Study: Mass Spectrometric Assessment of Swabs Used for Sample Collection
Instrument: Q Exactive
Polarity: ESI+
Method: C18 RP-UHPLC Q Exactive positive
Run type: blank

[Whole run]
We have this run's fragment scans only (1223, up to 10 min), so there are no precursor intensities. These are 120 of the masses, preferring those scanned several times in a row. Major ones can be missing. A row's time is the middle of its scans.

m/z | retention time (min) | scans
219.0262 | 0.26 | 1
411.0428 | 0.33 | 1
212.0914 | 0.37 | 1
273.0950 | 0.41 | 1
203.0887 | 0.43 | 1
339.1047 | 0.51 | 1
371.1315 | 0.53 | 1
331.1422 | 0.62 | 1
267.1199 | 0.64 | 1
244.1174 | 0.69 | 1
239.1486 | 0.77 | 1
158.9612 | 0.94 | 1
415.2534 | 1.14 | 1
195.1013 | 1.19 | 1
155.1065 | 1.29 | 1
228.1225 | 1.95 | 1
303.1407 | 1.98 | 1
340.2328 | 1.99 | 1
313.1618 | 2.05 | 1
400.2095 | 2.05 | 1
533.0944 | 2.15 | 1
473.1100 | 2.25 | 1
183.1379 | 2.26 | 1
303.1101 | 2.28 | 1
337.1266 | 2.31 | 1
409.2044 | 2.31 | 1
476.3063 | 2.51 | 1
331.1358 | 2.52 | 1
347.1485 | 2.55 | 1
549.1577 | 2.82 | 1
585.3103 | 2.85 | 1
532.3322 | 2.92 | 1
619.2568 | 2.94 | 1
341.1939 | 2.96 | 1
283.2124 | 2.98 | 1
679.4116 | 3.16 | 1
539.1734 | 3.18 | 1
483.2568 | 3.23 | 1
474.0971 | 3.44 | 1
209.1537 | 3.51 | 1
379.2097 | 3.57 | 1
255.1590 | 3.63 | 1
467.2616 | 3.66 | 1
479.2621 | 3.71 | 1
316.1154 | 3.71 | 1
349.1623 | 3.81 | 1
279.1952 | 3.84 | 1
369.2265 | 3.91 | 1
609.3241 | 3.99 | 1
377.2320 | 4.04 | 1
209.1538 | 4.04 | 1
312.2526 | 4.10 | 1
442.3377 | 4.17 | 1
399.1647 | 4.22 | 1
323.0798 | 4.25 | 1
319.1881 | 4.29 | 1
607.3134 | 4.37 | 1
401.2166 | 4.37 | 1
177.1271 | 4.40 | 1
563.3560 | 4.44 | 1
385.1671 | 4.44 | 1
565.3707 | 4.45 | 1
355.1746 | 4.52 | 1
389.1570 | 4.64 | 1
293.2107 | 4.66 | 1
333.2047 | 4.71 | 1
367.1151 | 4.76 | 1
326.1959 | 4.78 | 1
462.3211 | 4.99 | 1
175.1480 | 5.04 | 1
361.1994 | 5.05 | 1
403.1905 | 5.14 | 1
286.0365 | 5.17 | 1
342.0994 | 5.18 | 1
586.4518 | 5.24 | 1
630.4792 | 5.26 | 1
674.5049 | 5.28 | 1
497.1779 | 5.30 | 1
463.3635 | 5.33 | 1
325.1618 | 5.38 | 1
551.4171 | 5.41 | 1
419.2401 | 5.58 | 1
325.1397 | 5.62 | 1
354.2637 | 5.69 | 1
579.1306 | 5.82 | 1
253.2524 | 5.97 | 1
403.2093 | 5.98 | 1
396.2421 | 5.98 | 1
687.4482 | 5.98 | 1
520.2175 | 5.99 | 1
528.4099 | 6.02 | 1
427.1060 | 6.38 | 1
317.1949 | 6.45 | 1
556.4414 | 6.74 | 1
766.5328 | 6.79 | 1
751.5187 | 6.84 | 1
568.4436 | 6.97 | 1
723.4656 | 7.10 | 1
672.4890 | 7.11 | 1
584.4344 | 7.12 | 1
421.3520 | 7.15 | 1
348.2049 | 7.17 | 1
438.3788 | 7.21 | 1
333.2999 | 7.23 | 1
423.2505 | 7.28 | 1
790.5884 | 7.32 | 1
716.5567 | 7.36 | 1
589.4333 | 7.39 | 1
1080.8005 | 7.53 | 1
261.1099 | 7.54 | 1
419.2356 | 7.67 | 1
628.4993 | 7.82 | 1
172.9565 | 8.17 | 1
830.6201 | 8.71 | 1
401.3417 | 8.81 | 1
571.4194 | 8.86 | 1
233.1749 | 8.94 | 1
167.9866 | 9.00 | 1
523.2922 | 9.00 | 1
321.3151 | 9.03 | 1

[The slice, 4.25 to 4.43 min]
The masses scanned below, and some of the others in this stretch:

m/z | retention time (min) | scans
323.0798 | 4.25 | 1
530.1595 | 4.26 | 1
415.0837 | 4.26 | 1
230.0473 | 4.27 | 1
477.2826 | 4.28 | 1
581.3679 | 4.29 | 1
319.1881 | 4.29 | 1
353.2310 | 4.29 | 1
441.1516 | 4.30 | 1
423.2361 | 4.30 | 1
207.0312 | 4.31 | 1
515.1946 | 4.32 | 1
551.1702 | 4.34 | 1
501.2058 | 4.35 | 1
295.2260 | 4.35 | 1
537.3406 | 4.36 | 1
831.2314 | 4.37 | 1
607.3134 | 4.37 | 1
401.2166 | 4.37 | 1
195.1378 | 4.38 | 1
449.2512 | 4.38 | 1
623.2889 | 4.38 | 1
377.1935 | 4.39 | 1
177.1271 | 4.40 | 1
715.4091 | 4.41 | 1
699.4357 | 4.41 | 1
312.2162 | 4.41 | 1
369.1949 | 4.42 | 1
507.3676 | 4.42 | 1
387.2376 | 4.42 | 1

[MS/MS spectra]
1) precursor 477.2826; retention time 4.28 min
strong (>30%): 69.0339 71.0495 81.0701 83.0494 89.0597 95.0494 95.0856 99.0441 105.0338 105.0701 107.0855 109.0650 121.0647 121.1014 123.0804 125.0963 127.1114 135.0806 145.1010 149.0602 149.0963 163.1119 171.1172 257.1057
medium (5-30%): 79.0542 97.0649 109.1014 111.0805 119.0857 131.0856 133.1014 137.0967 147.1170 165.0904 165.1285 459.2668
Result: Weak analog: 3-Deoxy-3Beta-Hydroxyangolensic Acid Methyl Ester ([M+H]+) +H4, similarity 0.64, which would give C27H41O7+. Tentative formulas, best first: C27H41O7+ 0.22. Low-mass fragments fit 171.1172 C13H15+, 163.1119 C11H15O+, 149.0963 C10H13O+, 147.1170 C11H15+, 145.1010 C11H13+, 137.0967 C9H13O+, 135.0806 C9H11O+, 133.1014 C10H13+, 131.0856 C10H11+, 125.0963 C8H13O+, 123.0804 C8H11O+, 121.1014 C9H13+, 121.0647 C8H9O+, 119.0857 C9H11+, 111.0805 C7H11O+, 109.1014 C8H13+, 109.0650 C7H9O+, 107.0855 C8H11+, 105.0701 C8H9+, 99.0441 C5H7O2+, 97.0649 C6H9O+, 95.0856 C7H11+, 95.0494 C6H7O+, 89.0597 C4H9O2+, 83.0494 C5H7O+, 81.0701 C6H9+, 79.0542 C6H7+, 71.0495 C4H7O+, 69.0339 C4H5O+.

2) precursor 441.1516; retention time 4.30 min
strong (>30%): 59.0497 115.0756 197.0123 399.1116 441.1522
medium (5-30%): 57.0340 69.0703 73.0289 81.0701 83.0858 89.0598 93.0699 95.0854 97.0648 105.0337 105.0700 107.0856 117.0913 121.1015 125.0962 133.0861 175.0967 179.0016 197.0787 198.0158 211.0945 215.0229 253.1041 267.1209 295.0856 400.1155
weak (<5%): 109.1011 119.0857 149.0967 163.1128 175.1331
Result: Tentative composition C22H26NaO8+.
Chance of each structure for C22H26O8 [M+Na]+:
  syringaresinol, COc1cc(C2OCC3C(c4cc(OC)c(O)c(OC)c4)OCC23)cc(OC)c1O (0.25)
  not listed (0.75)
Annotated peaks:
  57.0340: C3H5O+
  59.0497: C3H7O+
  69.0703: C5H9+
  73.0289: C3H5O2+
  81.0701: C6H9+
  83.0858: C6H11+
  89.0598: C4H9O2+
  93.0699: C7H9+
  95.0854: C7H11+
  97.0648: C6H9O+
  105.0337: C7H5O+
  105.0700: C8H9+
  107.0856: C8H11+
  109.1011: C8H13+
  115.0756: C6H11O2+
  117.0913: C6H13O2+
  119.0857: C9H11+
  121.1015: C9H13+
  125.0962: C8H13O+
  133.0861: C6H13O3+
  149.0967: C10H13O+
  163.1128: C11H15O+
  175.0967: C8H15O4+
  175.1331: C9H19O3+
  197.0787: C8H14NaO4+
  211.0945: C9H16NaO4+
  253.1041: C11H18NaO5+
  267.1209: C12H20NaO5+
  441.1522: C22H26NaO8+ precursor

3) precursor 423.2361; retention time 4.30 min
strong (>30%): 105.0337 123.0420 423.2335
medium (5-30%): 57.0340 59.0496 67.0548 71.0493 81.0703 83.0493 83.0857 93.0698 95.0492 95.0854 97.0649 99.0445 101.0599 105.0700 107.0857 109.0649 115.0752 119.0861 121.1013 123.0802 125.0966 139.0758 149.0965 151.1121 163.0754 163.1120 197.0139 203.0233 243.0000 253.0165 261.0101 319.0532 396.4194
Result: Low-mass fragments fit 163.1120 C11H15O+, 151.1121 C10H15O+, 149.0965 C10H13O+, 139.0758 C8H11O2+, 125.0966 C8H13O+, 123.0802 C8H11O+, 121.1013 C9H13+, 119.0861 C9H11+, 115.0752 C6H11O2+, 109.0649 C7H9O+, 107.0857 C8H11+, 105.0700 C8H9+, 101.0599 C5H9O2+, 99.0445 C5H7O2+, 97.0649 C6H9O+, 95.0854 C7H11+, 95.0492 C6H7O+, 93.0698 C7H9+, 83.0857 C6H11+, 83.0493 C5H7O+, 81.0703 C6H9+, 71.0493 C4H7O+, 67.0548 C5H7+, 59.0496 C3H7O+, 57.0340 C3H5O+.

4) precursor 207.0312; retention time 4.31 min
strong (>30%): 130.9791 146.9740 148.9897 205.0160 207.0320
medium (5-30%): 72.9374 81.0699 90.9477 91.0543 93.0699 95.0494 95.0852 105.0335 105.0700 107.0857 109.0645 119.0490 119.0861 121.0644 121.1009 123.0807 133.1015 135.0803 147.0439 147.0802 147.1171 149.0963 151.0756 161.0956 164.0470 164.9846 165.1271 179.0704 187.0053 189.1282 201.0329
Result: Probably not a sample metabolite as such: iron adduct ion, FeC6H15O4+.

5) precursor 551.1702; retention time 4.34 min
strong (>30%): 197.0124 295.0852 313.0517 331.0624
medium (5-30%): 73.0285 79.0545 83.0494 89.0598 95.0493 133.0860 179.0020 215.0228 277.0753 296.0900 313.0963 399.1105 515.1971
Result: Low-mass fragments fit 133.0860 C6H13O3+, 95.0493 C6H7O+, 89.0598 C4H9O2+, 83.0494 C5H7O+, 79.0545 C6H7+, 73.0285 C3H5O2+.

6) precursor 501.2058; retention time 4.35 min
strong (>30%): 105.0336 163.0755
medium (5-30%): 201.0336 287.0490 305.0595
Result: Tentative formulas, best first: C34H29O4+ 0.70. Assuming C34H29O4+: fragment formulas: 163.0755 C10H11O2+, 105.0336 C7H5O+.

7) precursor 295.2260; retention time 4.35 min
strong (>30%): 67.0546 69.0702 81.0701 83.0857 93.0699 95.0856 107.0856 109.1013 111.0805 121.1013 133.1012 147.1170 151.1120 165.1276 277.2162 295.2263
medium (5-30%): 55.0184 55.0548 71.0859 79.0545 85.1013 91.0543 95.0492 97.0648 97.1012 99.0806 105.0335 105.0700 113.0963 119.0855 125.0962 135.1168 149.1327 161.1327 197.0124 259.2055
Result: Composition C18H31O3+; not identified further.
Annotated peaks:
  55.0184: C3H3O+
  55.0548: C4H7+
  67.0546: C5H7+
  69.0702: C5H9+
  71.0859: C5H11+
  79.0545: C6H7+
  81.0701: C6H9+
  83.0857: C6H11+
  85.1013: C6H13+
  91.0543: C7H7+
  93.0699: C7H9+
  95.0492: C6H7O+
  95.0856: C7H11+
  97.0648: C6H9O+
  97.1012: C7H13+
  99.0806: C6H11O+
  105.0335: C7H5O+
  105.0700: C8H9+
  107.0856: C8H11+
  109.1013: C8H13+
  111.0805: C7H11O+
  113.0963: C7H13O+
  119.0855: C9H11+
  121.1013: C9H13+
  125.0962: C8H13O+
  133.1012: C10H13+
  135.1168: C10H15+
  147.1170: C11H15+
  149.1327: C11H17+
  151.1120: C10H15O+
  161.1327: C12H17+
  165.1276: C11H17O+
  259.2055: C18H27O+ (2 H2O lost)
  277.2162: C18H29O2+ (H2O lost)
  295.2263: C18H31O3+ precursor

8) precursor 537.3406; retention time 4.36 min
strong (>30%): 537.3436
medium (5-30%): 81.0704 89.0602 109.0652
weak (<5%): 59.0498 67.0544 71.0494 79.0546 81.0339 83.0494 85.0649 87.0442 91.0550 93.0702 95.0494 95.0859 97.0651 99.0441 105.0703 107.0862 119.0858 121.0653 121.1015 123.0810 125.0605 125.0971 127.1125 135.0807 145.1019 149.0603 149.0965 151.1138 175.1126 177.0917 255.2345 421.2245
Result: Tentative composition C30H49O8+.
Chance of each structure for C30H48O8 [M+H]+:
  CCC(=O)C(C)C1OC1CC(C)C=CC=C(C)C1OC(=O)CC(O)CCC(C)(O)C(OC(C)=O)CCC1C (0.18)
  Pladienolide B, CCC(O)C(C)C1OC1CC(C)C=CC=C(C)C1OC(=O)CC(O)CCC(C)(O)C(OC(C)=O)C=CC1C (0.07)
  CC(=O)OC1C=CC(C)C(C(C)=CC=CC(C)CC=CC(C)C(O)C(C)O)OC(=O)CC(O)CCC1(C)O (0.07)
  CCC(O)C(C)C1OC1CC(C)(O)C=CC=C(C)C1OC(=O)CC(O)CCC(C)C(OC(C)=O)C=CC1C (0.05)
  not listed (0.63)
Annotated peaks:
  59.0498: C3H7O+
  67.0544: C5H7+
  71.0494: C4H7O+
  79.0546: C6H7+
  81.0339: C5H5O+
  81.0704: C6H9+
  83.0494: C5H7O+
  85.0649: C5H9O+
  87.0442: C4H7O2+
  91.0550: C7H7+
  93.0702: C7H9+
  95.0494: C6H7O+
  95.0859: C7H11+
  97.0651: C6H9O+
  99.0441: C5H7O2+
  105.0703: C8H9+
  107.0862: C8H11+
  109.0652: C7H9O+
  119.0858: C9H11+
  121.0653: C8H9O+
  121.1015: C9H13+
  123.0810: C8H11O+
  125.0605: C7H9O2+
  125.0971: C8H13O+
  127.1125: C8H15O+
  135.0807: C9H11O+
  145.1019: C11H13+
  149.0603: C9H9O2+
  149.0965: C10H13O+
  175.1126: C12H15O+
  177.0917: C11H13O2+
  537.3436: C30H49O8+ precursor

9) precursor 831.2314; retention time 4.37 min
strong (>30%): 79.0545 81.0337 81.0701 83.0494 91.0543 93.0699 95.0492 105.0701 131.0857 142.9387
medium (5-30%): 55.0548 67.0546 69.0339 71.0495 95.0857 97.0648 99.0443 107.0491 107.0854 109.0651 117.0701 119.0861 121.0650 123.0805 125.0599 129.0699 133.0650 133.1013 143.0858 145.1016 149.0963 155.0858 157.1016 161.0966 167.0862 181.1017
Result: Low-mass fragments fit 167.0862 C13H11+, 157.1016 C12H13+, 155.0858 C12H11+, 149.0963 C10H13O+, 145.1016 C11H13+, 143.0858 C11H11+, 133.1013 C10H13+, 131.0857 C10H11+, 129.0699 C10H9+, 125.0599 C7H9O2+, 123.0805 C8H11O+, 121.0650 C8H9O+, 119.0861 C9H11+, 117.0701 C9H9+, 109.0651 C7H9O+, 107.0854 C8H11+, 107.0491 C7H7O+, 105.0701 C8H9+, 99.0443 C5H7O2+, 97.0648 C6H9O+, 95.0857 C7H11+, 95.0492 C6H7O+, 93.0699 C7H9+, 91.0543 C7H7+, 83.0494 C5H7O+, 81.0701 C6H9+, 81.0337 C5H5O+, 79.0545 C6H7+, 71.0495 C4H7O+, 69.0339 C4H5O+, 67.0546 C5H7+, 55.0548 C4H7+.

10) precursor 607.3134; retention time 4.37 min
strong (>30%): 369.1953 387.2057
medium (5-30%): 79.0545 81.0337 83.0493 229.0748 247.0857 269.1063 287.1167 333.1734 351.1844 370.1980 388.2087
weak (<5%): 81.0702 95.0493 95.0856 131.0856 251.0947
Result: Tentative formulas, best first: C29H51O11S+ 0.28. Low-mass fragments fit 83.0493 C5H7O+, 81.0337 C5H5O+, 79.0545 C6H7+.

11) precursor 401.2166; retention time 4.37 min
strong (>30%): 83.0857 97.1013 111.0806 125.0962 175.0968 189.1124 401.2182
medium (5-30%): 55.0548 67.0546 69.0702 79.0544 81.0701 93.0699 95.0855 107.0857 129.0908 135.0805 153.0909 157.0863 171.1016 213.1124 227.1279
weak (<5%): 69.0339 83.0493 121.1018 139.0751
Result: Tentative composition C20H33O8+.
Annotated peaks:
  55.0548: C4H7+
  67.0546: C5H7+
  69.0339: C4H5O+
  69.0702: C5H9+
  79.0544: C6H7+
  81.0701: C6H9+
  83.0493: C5H7O+
  83.0857: C6H11+
  93.0699: C7H9+
  95.0855: C7H11+
  97.1013: C7H13+
  107.0857: C8H11+
  111.0806: C7H11O+
  121.1018: C9H13+
  125.0962: C8H13O+
  129.0908: C7H13O2+
  135.0805: C9H11O+
  139.0751: C8H11O2+
  153.0909: C9H13O2+
  157.0863: C8H13O3+
  171.1016: C9H15O3+
  175.0968: C8H15O4+
  189.1124: C9H17O4+
  213.1124: C11H17O4+
  227.1279: C12H19O4+
  401.2182: C20H33O8+ precursor

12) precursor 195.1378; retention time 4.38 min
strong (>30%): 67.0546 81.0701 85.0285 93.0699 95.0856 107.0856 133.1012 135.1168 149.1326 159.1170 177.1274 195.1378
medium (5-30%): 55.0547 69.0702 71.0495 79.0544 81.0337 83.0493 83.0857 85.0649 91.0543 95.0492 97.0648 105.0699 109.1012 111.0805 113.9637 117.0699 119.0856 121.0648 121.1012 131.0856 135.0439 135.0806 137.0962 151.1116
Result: Composition C12H19O2+; not identified further.
Annotated peaks:
  55.0547: C4H7+
  67.0546: C5H7+
  69.0702: C5H9+
  71.0495: C4H7O+
  79.0544: C6H7+
  81.0337: C5H5O+
  81.0701: C6H9+
  83.0493: C5H7O+
  83.0857: C6H11+
  85.0285: C4H5O2+
  85.0649: C5H9O+
  91.0543: C7H7+
  93.0699: C7H9+
  95.0492: C6H7O+
  95.0856: C7H11+
  97.0648: C6H9O+ (C6H10O lost)
  105.0699: C8H9+ (C4H10O2 lost)
  107.0856: C8H11+ (C4H8O2 lost)
  109.1012: C8H13+ (C4H6O2 lost)
  111.0805: C7H11O+ (C5H8O lost)
  117.0699: C9H9+
  119.0856: C9H11+ (C3H8O2 lost)
  121.0648: C8H9O+ (C4H10O lost)
  121.1012: C9H13+ (C3H6O2 lost)
  131.0856: C10H11+
  133.1012: C10H13+ (C2H6O2 lost)
  135.0806: C9H11O+ (C3H8O lost)
  135.1168: C10H15+ (C2H4O2 lost)
  137.0962: C9H13O+ (C3H6O lost)
  149.1326: C11H17+ (CH2O2 lost)
  151.1116: C10H15O+ (C2H4O lost)
  159.1170: C12H15+ (2 H2O lost)
  177.1274: C12H17O+ (H2O lost)
  195.1378: C12H19O2+ precursor

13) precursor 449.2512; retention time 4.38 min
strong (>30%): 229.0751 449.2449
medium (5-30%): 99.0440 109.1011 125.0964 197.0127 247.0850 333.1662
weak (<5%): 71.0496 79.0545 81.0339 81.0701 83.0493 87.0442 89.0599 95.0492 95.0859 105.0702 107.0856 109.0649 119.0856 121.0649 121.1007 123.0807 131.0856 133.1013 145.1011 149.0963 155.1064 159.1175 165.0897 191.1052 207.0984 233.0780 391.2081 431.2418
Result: Low-mass fragments fit 159.1175 C12H15+, 155.1064 C9H15O2+, 149.0963 C10H13O+, 145.1011 C11H13+, 133.1013 C10H13+, 131.0856 C10H11+, 125.0964 C8H13O+, 123.0807 C8H11O+, 121.1007 C9H13+, 121.0649 C8H9O+, 119.0856 C9H11+, 109.1011 C8H13+, 109.0649 C7H9O+, 107.0856 C8H11+, 105.0702 C8H9+, 99.0440 C5H7O2+, 95.0859 C7H11+, 95.0492 C6H7O+, 89.0599 C4H9O2+, 87.0442 C4H7O2+, 83.0493 C5H7O+, 81.0701 C6H9+, 81.0339 C5H5O+, 79.0545 C6H7+, 71.0496 C4H7O+.

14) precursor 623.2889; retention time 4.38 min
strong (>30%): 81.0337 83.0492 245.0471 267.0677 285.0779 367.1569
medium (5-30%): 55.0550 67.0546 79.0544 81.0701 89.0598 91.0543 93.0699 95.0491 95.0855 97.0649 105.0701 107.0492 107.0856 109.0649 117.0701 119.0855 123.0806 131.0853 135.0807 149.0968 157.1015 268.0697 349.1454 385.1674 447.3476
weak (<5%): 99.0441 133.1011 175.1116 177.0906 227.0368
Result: Tentative formulas, best first: C41H39N2O4+ 0.14. Low-mass fragments fit 157.1015 C12H13+, 149.0968 C10H13O+, 135.0807 C9H11O+, 131.0853 C10H11+, 123.0806 C8H11O+, 119.0855 C9H11+, 117.0701 C9H9+, 109.0649 C7H9O+, 107.0856 C8H11+, 107.0492 C7H7O+, 105.0701 C8H9+, 97.0649 C6H9O+, 95.0855 C7H11+, 95.0491 C6H7O+, 93.0699 C7H9+, 91.0543 C7H7+, 89.0598 C4H9O2+, 83.0492 C5H7O+, 81.0701 C6H9+, 81.0337 C5H5O+, 79.0544 C6H7+, 67.0546 C5H7+.

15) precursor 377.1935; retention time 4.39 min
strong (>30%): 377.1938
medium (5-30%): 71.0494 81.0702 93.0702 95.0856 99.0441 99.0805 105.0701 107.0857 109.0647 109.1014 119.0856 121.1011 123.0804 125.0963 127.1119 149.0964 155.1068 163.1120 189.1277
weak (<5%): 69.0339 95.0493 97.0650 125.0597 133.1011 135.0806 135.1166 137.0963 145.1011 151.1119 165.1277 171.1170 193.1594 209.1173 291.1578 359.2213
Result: Composition C19H30NaO6+; not identified further. This ion alone may not settle the call.
Annotated peaks:
  69.0339: C4H5O+
  71.0494: C4H7O+
  81.0702: C6H9+
  93.0702: C7H9+
  95.0493: C6H7O+
  95.0856: C7H11+
  97.0650: C6H9O+
  99.0441: C5H7O2+
  99.0805: C6H11O+
  105.0701: C8H9+
  107.0857: C8H11+
  109.0647: C7H9O+
  109.1014: C8H13+
  119.0856: C9H11+
  121.1011: C9H13+
  123.0804: C8H11O+
  125.0597: C7H9O2+
  125.0963: C8H13O+
  127.1119: C8H15O+
  133.1011: C10H13+
  135.0806: C9H11O+
  135.1166: C10H15+
  137.0963: C9H13O+
  145.1011: C11H13+
  149.0964: C10H13O+
  151.1119: C10H15O+
  155.1068: C9H15O2+
  163.1120: C11H15O+
  165.1277: C11H17O+
  171.1170: C13H15+
  189.1277: C13H17O+
  193.1594: C13H21O+
  209.1173: C12H17O3+
  291.1578: C15H24NaO4+ (C4H6O2 lost)
  377.1938: C19H30NaO6+ precursor

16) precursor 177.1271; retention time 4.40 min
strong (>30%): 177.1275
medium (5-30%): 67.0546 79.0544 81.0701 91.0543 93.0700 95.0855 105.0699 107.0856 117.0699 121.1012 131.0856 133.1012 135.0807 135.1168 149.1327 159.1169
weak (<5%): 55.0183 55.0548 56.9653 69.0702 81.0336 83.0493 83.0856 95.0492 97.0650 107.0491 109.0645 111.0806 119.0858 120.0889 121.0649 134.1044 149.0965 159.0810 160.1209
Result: Composition C12H17O+; not identified further.
Annotated peaks:
  55.0183: C3H3O+
  55.0548: C4H7+
  67.0546: C5H7+
  69.0702: C5H9+
  79.0544: C6H7+ (C6H10O lost)
  81.0336: C5H5O+ (C7H12 lost)
  81.0701: C6H9+ (C6H8O lost)
  83.0493: C5H7O+ (C7H10 lost)
  83.0856: C6H11+ (C6H6O lost)
  91.0543: C7H7+ (C5H10O lost)
  93.0700: C7H9+ (C5H8O lost)
  95.0492: C6H7O+ (C6H10 lost)
  95.0855: C7H11+ (C5H6O lost)
  97.0650: C6H9O+ (C6H8 lost)
  105.0699: C8H9+ (C4H8O lost)
  107.0491: C7H7O+ (C5H10 lost)
  107.0856: C8H11+ (C4H6O lost)
  109.0645: C7H9O+ (C5H8 lost)
  111.0806: C7H11O+ (C5H6 lost)
  117.0699: C9H9+ (C3H8O lost)
  119.0858: C9H11+ (C3H6O lost)
  121.0649: C8H9O+ (C4H8 lost)
  121.1012: C9H13+ (C3H4O lost)
  131.0856: C10H11+ (C2H6O lost)
  133.1012: C10H13+ (C2H4O lost)
  135.0807: C9H11O+ (C3H6 lost)
  135.1168: C10H15+ (C2H2O lost)
  149.0965: C10H13O+ (C2H4 lost)
  149.1327: C11H17+ (CO lost)
  159.1169: C12H15+ (H2O lost)
  177.1275: C12H17O+ precursor

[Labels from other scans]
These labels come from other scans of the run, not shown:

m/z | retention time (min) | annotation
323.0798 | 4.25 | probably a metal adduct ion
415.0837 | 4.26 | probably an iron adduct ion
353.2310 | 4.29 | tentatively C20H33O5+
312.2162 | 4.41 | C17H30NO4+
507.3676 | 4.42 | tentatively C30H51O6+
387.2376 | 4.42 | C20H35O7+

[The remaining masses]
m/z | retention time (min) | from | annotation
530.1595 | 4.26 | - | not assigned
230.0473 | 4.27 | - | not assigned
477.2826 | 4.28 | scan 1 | not assigned
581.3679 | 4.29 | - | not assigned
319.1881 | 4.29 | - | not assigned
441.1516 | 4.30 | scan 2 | tentatively C22H26NaO8+
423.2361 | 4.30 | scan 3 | not assigned
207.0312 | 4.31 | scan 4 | probably an iron adduct ion
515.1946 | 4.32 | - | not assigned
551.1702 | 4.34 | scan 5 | not assigned
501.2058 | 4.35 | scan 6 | not assigned
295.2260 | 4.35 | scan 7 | C18H31O3+
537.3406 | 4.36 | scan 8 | tentatively C30H49O8+
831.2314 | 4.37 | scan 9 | not assigned
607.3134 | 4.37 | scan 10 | not assigned
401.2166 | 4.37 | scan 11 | tentatively C20H33O8+
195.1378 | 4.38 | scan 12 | C12H19O2+
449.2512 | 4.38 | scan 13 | not assigned
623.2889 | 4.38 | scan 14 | not assigned
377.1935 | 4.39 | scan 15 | probably C19H30NaO6+
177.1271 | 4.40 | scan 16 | C12H17O+
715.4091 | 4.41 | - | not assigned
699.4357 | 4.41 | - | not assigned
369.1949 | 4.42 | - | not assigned